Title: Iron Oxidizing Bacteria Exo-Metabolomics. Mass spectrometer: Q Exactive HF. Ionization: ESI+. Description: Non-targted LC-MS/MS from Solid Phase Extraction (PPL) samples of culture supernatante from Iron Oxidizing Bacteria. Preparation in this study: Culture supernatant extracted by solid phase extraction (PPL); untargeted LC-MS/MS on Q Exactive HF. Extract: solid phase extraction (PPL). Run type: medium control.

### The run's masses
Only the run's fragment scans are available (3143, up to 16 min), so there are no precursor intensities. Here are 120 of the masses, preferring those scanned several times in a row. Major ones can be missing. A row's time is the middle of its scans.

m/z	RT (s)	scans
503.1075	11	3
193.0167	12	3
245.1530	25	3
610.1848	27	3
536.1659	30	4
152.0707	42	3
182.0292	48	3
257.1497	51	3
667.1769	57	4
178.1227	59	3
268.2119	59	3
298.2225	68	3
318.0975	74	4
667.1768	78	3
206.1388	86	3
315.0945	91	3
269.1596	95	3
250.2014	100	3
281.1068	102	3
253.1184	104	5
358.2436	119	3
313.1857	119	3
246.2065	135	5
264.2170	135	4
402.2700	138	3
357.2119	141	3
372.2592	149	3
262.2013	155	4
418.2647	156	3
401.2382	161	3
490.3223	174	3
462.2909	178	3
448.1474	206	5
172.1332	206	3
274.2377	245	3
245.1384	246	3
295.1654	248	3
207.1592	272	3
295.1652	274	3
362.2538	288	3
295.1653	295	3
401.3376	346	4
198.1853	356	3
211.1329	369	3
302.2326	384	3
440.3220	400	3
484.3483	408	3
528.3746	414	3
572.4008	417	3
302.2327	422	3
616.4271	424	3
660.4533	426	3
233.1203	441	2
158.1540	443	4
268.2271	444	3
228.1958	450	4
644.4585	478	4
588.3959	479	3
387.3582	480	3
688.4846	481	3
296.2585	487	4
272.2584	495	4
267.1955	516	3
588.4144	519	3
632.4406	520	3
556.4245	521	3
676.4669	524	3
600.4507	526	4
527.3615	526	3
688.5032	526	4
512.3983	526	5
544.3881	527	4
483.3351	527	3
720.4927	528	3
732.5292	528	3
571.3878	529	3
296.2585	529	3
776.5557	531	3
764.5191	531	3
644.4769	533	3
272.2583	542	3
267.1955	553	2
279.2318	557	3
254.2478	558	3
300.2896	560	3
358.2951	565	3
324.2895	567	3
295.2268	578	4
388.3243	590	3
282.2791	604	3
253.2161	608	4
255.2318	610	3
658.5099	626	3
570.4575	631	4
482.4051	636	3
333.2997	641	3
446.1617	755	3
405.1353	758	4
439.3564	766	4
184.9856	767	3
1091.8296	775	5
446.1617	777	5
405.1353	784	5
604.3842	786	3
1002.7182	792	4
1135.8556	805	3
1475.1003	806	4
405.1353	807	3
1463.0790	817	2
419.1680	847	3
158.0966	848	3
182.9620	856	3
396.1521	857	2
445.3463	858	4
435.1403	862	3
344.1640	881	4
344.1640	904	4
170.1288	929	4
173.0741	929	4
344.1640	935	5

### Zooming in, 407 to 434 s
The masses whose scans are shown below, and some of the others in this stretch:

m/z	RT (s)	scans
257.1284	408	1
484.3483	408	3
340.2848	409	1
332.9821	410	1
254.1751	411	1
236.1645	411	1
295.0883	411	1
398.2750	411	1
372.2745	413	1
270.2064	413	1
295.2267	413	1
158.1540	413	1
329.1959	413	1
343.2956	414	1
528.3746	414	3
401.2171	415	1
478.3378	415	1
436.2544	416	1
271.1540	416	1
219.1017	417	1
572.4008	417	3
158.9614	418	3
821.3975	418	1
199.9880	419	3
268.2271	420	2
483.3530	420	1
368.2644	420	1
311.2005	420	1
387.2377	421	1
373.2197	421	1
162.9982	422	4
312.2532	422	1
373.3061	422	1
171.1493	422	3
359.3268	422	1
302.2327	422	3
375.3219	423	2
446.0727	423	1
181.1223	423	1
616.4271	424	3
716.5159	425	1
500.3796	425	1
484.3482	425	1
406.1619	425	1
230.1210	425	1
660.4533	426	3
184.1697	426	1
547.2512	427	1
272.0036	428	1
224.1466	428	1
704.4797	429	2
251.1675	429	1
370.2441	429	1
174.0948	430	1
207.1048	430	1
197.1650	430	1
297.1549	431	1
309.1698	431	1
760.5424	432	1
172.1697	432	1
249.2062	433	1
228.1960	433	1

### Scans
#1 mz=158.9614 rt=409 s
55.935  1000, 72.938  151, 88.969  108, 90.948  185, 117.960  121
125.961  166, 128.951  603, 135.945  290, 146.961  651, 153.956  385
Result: Likely salt cluster ion.

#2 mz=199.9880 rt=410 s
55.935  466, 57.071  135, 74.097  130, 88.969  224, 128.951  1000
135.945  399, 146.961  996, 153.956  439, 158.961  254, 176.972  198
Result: Likely inorganic or metal-containing ion.

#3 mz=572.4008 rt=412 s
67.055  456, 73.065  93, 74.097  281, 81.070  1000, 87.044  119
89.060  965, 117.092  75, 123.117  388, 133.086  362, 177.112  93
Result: Ion formula probably C27H58NO11+. This spectrum alone may not be enough to confirm it.

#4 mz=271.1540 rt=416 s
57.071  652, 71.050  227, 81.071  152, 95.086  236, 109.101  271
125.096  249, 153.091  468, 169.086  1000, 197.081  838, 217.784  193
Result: Mass differences fit C6H10O4 to 125.096, C6H10O5 to 109.101. Ion C14H23O5+, likely [M+H]+ of C14H22O5; structure open.

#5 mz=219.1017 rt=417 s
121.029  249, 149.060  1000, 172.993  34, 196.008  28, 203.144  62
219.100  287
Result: The ion is C13H15O3+.

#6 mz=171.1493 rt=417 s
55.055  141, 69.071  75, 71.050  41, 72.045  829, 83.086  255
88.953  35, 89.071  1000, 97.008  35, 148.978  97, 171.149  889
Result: Fragment formulas: 89.071 C3H9N2O+, 83.086 C6H11+, 72.045 C3H6NO+, 71.050 C4H7O+, 69.071 C5H9+, 55.055 C4H7+. Ion C9H19N2O+, likely [M+H]+ of C9H18N2O; structure open.
Chance of each structure for C9H18N2O [M+H]+:
50% 3-Cyclohexyl-1,1-dimethylurea, CN(C)C(=O)NC1CCCCC1
50% not listed

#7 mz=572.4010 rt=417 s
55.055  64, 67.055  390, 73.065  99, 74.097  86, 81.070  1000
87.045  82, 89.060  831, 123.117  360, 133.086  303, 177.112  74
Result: Ion formula probably C27H58NO11+. This spectrum alone may not be enough to confirm it.

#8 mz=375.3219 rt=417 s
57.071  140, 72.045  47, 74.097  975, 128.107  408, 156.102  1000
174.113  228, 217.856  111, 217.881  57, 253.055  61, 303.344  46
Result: Small ions: 174.113 C8H16NO3+, 128.107 C7H14NO+, 74.097 C4H12N+.

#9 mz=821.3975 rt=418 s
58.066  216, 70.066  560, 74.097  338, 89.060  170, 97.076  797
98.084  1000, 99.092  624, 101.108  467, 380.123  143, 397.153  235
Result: Fragments: 101.108 C5H13N2+, 99.092 C5H11N2+, 97.076 C5H9N2+, 70.066 C4H8N+. Tentatively COC1C=COC2(C)Oc3c(C)c(O)c4c(c3C2=O)C(=O)C(C=NN2CCN(C)CC2)=C(NC(=O)C(C)=CC=CC(C)C(O)C(C)C(O)C(C)C(OC(C)=O)C1C)C4=O (C43H56N4O12, [M+H]+). Class: Naphthofurans.
Chance of each structure for C43H56N4O12 [M+H]+:
63% COC1C=COC2(C)Oc3c(C)c(O)c4c(c3C2=O)C(=O)C(C=NN2CCN(C)CC2)=C(NC(=O)C(C)=CC=CC(C)C(O)C(C)C(O)C(C)C(OC(C)=O)C1C)C4=O
37% not listed

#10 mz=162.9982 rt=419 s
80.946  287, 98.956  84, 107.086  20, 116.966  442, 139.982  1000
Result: Likely inorganic or metal-containing ion.

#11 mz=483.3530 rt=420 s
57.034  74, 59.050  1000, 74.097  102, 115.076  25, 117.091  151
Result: Peaks explained: 117.091 C6H13O2+, 59.050 C3H7O+. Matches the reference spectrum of PPG (8). Formula C24H50O9, ion [M+H]+, structure CC(O)COC(C)COC(C)COC(C)COC(C)COC(C)COC(C)COC(C)CO.

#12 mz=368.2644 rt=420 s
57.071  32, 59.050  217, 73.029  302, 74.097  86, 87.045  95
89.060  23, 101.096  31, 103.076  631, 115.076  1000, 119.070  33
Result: Fragments: 115.076 C6H11O2+, 103.076 C5H11O2+, 73.029 C3H5O2+. The ion is C17H38NO7+.

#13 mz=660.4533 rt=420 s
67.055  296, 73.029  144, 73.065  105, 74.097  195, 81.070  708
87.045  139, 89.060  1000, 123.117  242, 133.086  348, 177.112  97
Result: Fragments: 133.086 C6H13O3+, 89.060 C4H9O2+, 81.070 C6H9+. Ion formula probably C31H66NO13+.

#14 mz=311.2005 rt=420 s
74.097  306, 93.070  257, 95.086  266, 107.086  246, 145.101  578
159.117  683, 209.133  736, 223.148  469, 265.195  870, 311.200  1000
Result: The ion is C21H27O2+.

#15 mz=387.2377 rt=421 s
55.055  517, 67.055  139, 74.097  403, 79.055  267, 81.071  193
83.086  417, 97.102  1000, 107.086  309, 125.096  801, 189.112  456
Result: The ion is C20H35O7+.

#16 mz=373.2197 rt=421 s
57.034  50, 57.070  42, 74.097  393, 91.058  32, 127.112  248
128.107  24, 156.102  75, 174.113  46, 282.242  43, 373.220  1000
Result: The ion is C17H34NaO7+. This ion alone may not settle the call.

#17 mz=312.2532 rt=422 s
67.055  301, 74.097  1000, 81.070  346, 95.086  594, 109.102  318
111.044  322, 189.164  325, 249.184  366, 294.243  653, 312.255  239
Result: The ion is C18H34NO3+.

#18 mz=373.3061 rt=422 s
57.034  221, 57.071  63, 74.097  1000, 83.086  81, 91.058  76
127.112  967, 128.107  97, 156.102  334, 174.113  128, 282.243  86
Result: Ion C20H41N2O4+, likely [M+NH4]+ of C20H37NO4; structure open.

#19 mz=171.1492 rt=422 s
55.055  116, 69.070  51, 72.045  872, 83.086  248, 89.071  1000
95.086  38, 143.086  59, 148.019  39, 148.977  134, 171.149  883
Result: Fragment formulas: 89.071 C3H9N2O+, 83.086 C6H11+, 72.045 C3H6NO+. Ion C9H19N2O+, likely [M+H]+ of C9H18N2O; structure open.
Chance of each structure for C9H18N2O [M+H]+:
50% 3-Cyclohexyl-1,1-dimethylurea, CN(C)C(=O)NC1CCCCC1
50% not listed

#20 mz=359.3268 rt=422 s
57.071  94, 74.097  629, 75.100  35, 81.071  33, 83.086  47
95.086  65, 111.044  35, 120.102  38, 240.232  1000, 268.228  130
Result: Peaks explained: 240.232 C15H30NO+, 95.086 C7H11+, 74.097 C4H12N+, 57.071 C4H9+. Ion formula probably C20H43N2O3+.

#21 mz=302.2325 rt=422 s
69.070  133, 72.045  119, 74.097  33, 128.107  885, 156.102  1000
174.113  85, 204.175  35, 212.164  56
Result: Assigned ions: 212.164 C12H22NO2+, 174.113 C8H16NO3+, 156.102 C8H14NO2+, 128.107 C7H14NO+, 72.045 C3H6NO+, 69.070 C5H9+. Ion C16H32NO4+, likely [M+H]+ of C16H31NO4; structure open.

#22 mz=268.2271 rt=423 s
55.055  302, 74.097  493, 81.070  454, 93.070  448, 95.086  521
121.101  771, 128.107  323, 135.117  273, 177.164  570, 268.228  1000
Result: The ion is C16H30NO2+.

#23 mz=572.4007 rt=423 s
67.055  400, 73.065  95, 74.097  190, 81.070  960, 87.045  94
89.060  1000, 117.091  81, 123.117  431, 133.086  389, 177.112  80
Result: Ion formula probably C27H58NO11+. This spectrum alone may not be enough to confirm it.

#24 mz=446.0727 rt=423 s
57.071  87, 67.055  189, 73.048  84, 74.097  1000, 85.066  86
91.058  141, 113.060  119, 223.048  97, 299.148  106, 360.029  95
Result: Small ions: 113.060 C6H9O2+, 85.066 C5H9O+, 74.097 C4H12N+, 67.055 C5H7+, 57.071 C4H9+. Formula candidates: C21H20NO6S2+, score 0.26.

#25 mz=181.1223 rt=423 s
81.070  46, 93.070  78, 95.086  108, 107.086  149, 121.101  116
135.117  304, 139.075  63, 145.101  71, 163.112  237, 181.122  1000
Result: Mass differences fit H2O to 163.112, 2 H2O to 145.101, CH2O2 to 135.117, C2H4O2 to 121.101. Likely Dihydroactinidiolide, CC1(C)CCCC2(C)OC(=O)C=C12 (C11H16O2, [M+H]+).
Chance of each structure for C11H16O2 [M+H]+:
83% Dihydroactinidiolide, CC1(C)CCCC2(C)OC(=O)C=C12
17% not listed

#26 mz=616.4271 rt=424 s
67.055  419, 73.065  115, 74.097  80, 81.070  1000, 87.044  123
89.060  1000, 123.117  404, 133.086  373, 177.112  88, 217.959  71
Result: Ion formula probably C29H62NO12+. This spectrum alone may not be enough to confirm it.

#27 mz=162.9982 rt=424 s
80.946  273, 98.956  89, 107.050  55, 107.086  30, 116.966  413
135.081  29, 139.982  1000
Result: Likely inorganic or metal-containing ion.

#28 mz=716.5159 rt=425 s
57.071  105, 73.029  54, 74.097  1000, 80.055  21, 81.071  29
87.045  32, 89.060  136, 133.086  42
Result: Ion formula probably C35H74NO13+. This spectrum alone may not be enough to confirm it.

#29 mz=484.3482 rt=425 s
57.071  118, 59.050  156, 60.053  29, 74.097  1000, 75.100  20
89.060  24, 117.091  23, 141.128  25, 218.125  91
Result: Formula candidates: C23H50NO9+, score 0.86. Assuming C23H50NO9+: assigned ions: 59.050 C3H7O+, 57.071 C4H9+.

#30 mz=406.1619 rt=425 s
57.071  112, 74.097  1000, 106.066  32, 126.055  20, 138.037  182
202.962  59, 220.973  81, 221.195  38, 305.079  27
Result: Small ions: 74.097 C4H12N+. Formula candidates: C20H28N3O2S2+, score 0.29.

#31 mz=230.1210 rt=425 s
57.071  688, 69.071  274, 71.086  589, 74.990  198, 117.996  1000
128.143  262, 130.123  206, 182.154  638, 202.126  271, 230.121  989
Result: Mass differences fit CO to 202.126. Assigned product ions: 117.996 C3H4NO2S+, 57.071 C4H9+. Ion C11H20NO2S+, likely [M+H]+ of C11H19NO2S; structure open.
Chance of each structure for C11H19NO2S [M+H]+:
15% 2-octyl-1-oxo-1,2-thiazol-3-one, CCCCCCCCN1C(=O)C=CS1=O
85% not listed

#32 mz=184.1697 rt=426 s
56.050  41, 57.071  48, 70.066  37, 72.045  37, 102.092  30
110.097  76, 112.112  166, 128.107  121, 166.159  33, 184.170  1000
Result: The ion is C11H22NO+.

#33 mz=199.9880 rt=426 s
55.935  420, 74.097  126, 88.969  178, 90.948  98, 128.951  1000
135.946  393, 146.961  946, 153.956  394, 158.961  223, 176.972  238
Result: Likely inorganic or metal-containing ion.

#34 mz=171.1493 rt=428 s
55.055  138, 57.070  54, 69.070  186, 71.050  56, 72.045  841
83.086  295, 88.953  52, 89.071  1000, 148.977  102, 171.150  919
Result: Fragments: 89.071 C3H9N2O+, 83.086 C6H11+, 72.045 C3H6NO+, 71.050 C4H7O+, 69.070 C5H9+, 55.055 C4H7+. Ion C9H19N2O+, likely [M+H]+ of C9H18N2O; structure open.
Chance of each structure for C9H18N2O [M+H]+:
49% 3-Cyclohexyl-1,1-dimethylurea, CN(C)C(=O)NC1CCCCC1
51% not listed

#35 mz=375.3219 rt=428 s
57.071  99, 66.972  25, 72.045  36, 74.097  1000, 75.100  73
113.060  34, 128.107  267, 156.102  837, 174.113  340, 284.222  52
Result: Ion formula probably C20H43N2O4+. This ion alone may not settle the call.

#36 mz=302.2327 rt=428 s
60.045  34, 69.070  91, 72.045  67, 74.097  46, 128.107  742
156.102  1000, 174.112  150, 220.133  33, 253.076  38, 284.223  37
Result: Assigned product ions: 174.112 C8H16NO3+, 156.102 C8H14NO2+, 128.107 C7H14NO+, 74.097 C4H12N+, 72.045 C3H6NO+, 69.070 C5H9+. Ion C16H32NO4+, likely [M+H]+ of C16H31NO4; structure open.

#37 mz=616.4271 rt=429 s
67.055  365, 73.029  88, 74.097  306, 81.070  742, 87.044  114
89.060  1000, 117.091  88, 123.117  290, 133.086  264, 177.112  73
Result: Ion formula probably C29H62NO12+. This spectrum alone may not be enough to confirm it.

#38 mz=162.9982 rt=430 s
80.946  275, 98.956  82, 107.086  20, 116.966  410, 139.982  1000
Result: Likely inorganic or metal-containing ion.

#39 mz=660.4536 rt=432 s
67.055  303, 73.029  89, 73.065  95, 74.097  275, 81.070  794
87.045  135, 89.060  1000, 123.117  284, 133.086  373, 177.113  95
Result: Ion formula probably C31H66NO13+.

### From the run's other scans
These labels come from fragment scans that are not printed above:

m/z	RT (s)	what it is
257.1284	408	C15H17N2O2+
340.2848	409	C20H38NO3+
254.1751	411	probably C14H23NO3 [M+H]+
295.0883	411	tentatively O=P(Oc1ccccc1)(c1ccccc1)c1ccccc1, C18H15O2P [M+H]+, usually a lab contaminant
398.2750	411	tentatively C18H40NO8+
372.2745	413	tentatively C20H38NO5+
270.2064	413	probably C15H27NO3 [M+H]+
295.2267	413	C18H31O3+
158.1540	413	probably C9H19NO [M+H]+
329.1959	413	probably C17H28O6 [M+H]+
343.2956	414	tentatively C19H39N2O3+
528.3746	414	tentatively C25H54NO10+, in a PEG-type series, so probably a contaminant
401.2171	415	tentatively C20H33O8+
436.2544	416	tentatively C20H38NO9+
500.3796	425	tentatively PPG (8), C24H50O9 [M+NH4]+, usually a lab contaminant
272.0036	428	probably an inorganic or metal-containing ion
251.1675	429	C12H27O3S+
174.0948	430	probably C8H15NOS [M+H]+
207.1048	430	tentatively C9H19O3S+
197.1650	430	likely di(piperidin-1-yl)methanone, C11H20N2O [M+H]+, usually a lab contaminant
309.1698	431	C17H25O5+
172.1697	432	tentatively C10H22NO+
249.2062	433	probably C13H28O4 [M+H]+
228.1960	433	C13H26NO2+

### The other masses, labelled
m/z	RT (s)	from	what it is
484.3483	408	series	likely a PEG-type polymer or detergent, one of a series 44.026 Da apart in neutral mass
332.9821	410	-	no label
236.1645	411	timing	probably [M+H-H2O]+ of the molecule that gives 254.1751 (C14H23NO3)
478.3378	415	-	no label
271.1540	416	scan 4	probably C14H22O5 [M+H]+
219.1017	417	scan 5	C13H15O3+
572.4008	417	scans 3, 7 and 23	tentatively C27H58NO11+, in a PEG-type series, so probably a contaminant
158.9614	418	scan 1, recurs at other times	probably a salt cluster ion (perhaps background, or a peak's tail)
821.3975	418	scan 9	tentatively COC1C=COC2(C)Oc3c(C)c(O)c4c(c3C2=O)C(=O)C(C=NN2CCN(C)CC2)=C(NC(=O)C(C)=CC=CC(C)C(O)C(C)C(O)C(C)C(OC(C)=O)C1C)C4=O, C43H56N4O12 [M+H]+
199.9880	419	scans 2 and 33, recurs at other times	probably an inorganic or metal-containing ion (perhaps background, or a peak's tail)
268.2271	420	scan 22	C16H30NO2+
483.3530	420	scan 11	putatively PPG (8), C24H50O9 [M+H]+, usually a lab contaminant
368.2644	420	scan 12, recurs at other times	C17H38NO7+ (perhaps background, or a peak's tail)
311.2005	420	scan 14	C21H27O2+
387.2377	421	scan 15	C20H35O7+
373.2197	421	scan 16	probably C17H34NaO7+
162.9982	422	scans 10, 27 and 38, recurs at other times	probably an inorganic or metal-containing ion (perhaps background, or a peak's tail)
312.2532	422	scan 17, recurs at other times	C18H34NO3+ (perhaps background, or a peak's tail)
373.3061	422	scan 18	probably C20H37NO4 [M+NH4]+
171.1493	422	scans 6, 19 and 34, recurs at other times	probably C9H18N2O [M+H]+ (perhaps background, or a peak's tail)
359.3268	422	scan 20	tentatively C20H43N2O3+
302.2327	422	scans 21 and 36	probably C16H31NO4 [M+H]+
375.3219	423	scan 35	tentatively C20H43N2O4+
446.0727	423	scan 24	no label
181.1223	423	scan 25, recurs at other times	likely Dihydroactinidiolide, C11H16O2 [M+H]+ (perhaps background, or a peak's tail)
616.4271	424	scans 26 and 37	tentatively C29H62NO12+, in a PEG-type series, so probably a contaminant
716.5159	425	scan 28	tentatively C35H74NO13+
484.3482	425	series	likely a PEG-type polymer or detergent, one of a series 44.026 Da apart in neutral mass
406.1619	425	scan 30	no label
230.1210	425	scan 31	probably C11H19NO2S [M+H]+
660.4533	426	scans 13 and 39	tentatively C31H66NO13+, in a PEG-type series, so probably a contaminant
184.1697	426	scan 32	C11H22NO+
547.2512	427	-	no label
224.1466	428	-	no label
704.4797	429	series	likely a PEG-type polymer or detergent, one of a series 44.026 Da apart in neutral mass
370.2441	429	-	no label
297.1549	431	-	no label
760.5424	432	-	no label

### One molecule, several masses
- At 411 s, 2 masses probably come from one molecule, C14H23NO3: 254.1751 [M+H]+ and 236.1645 [M+H-H2O]+.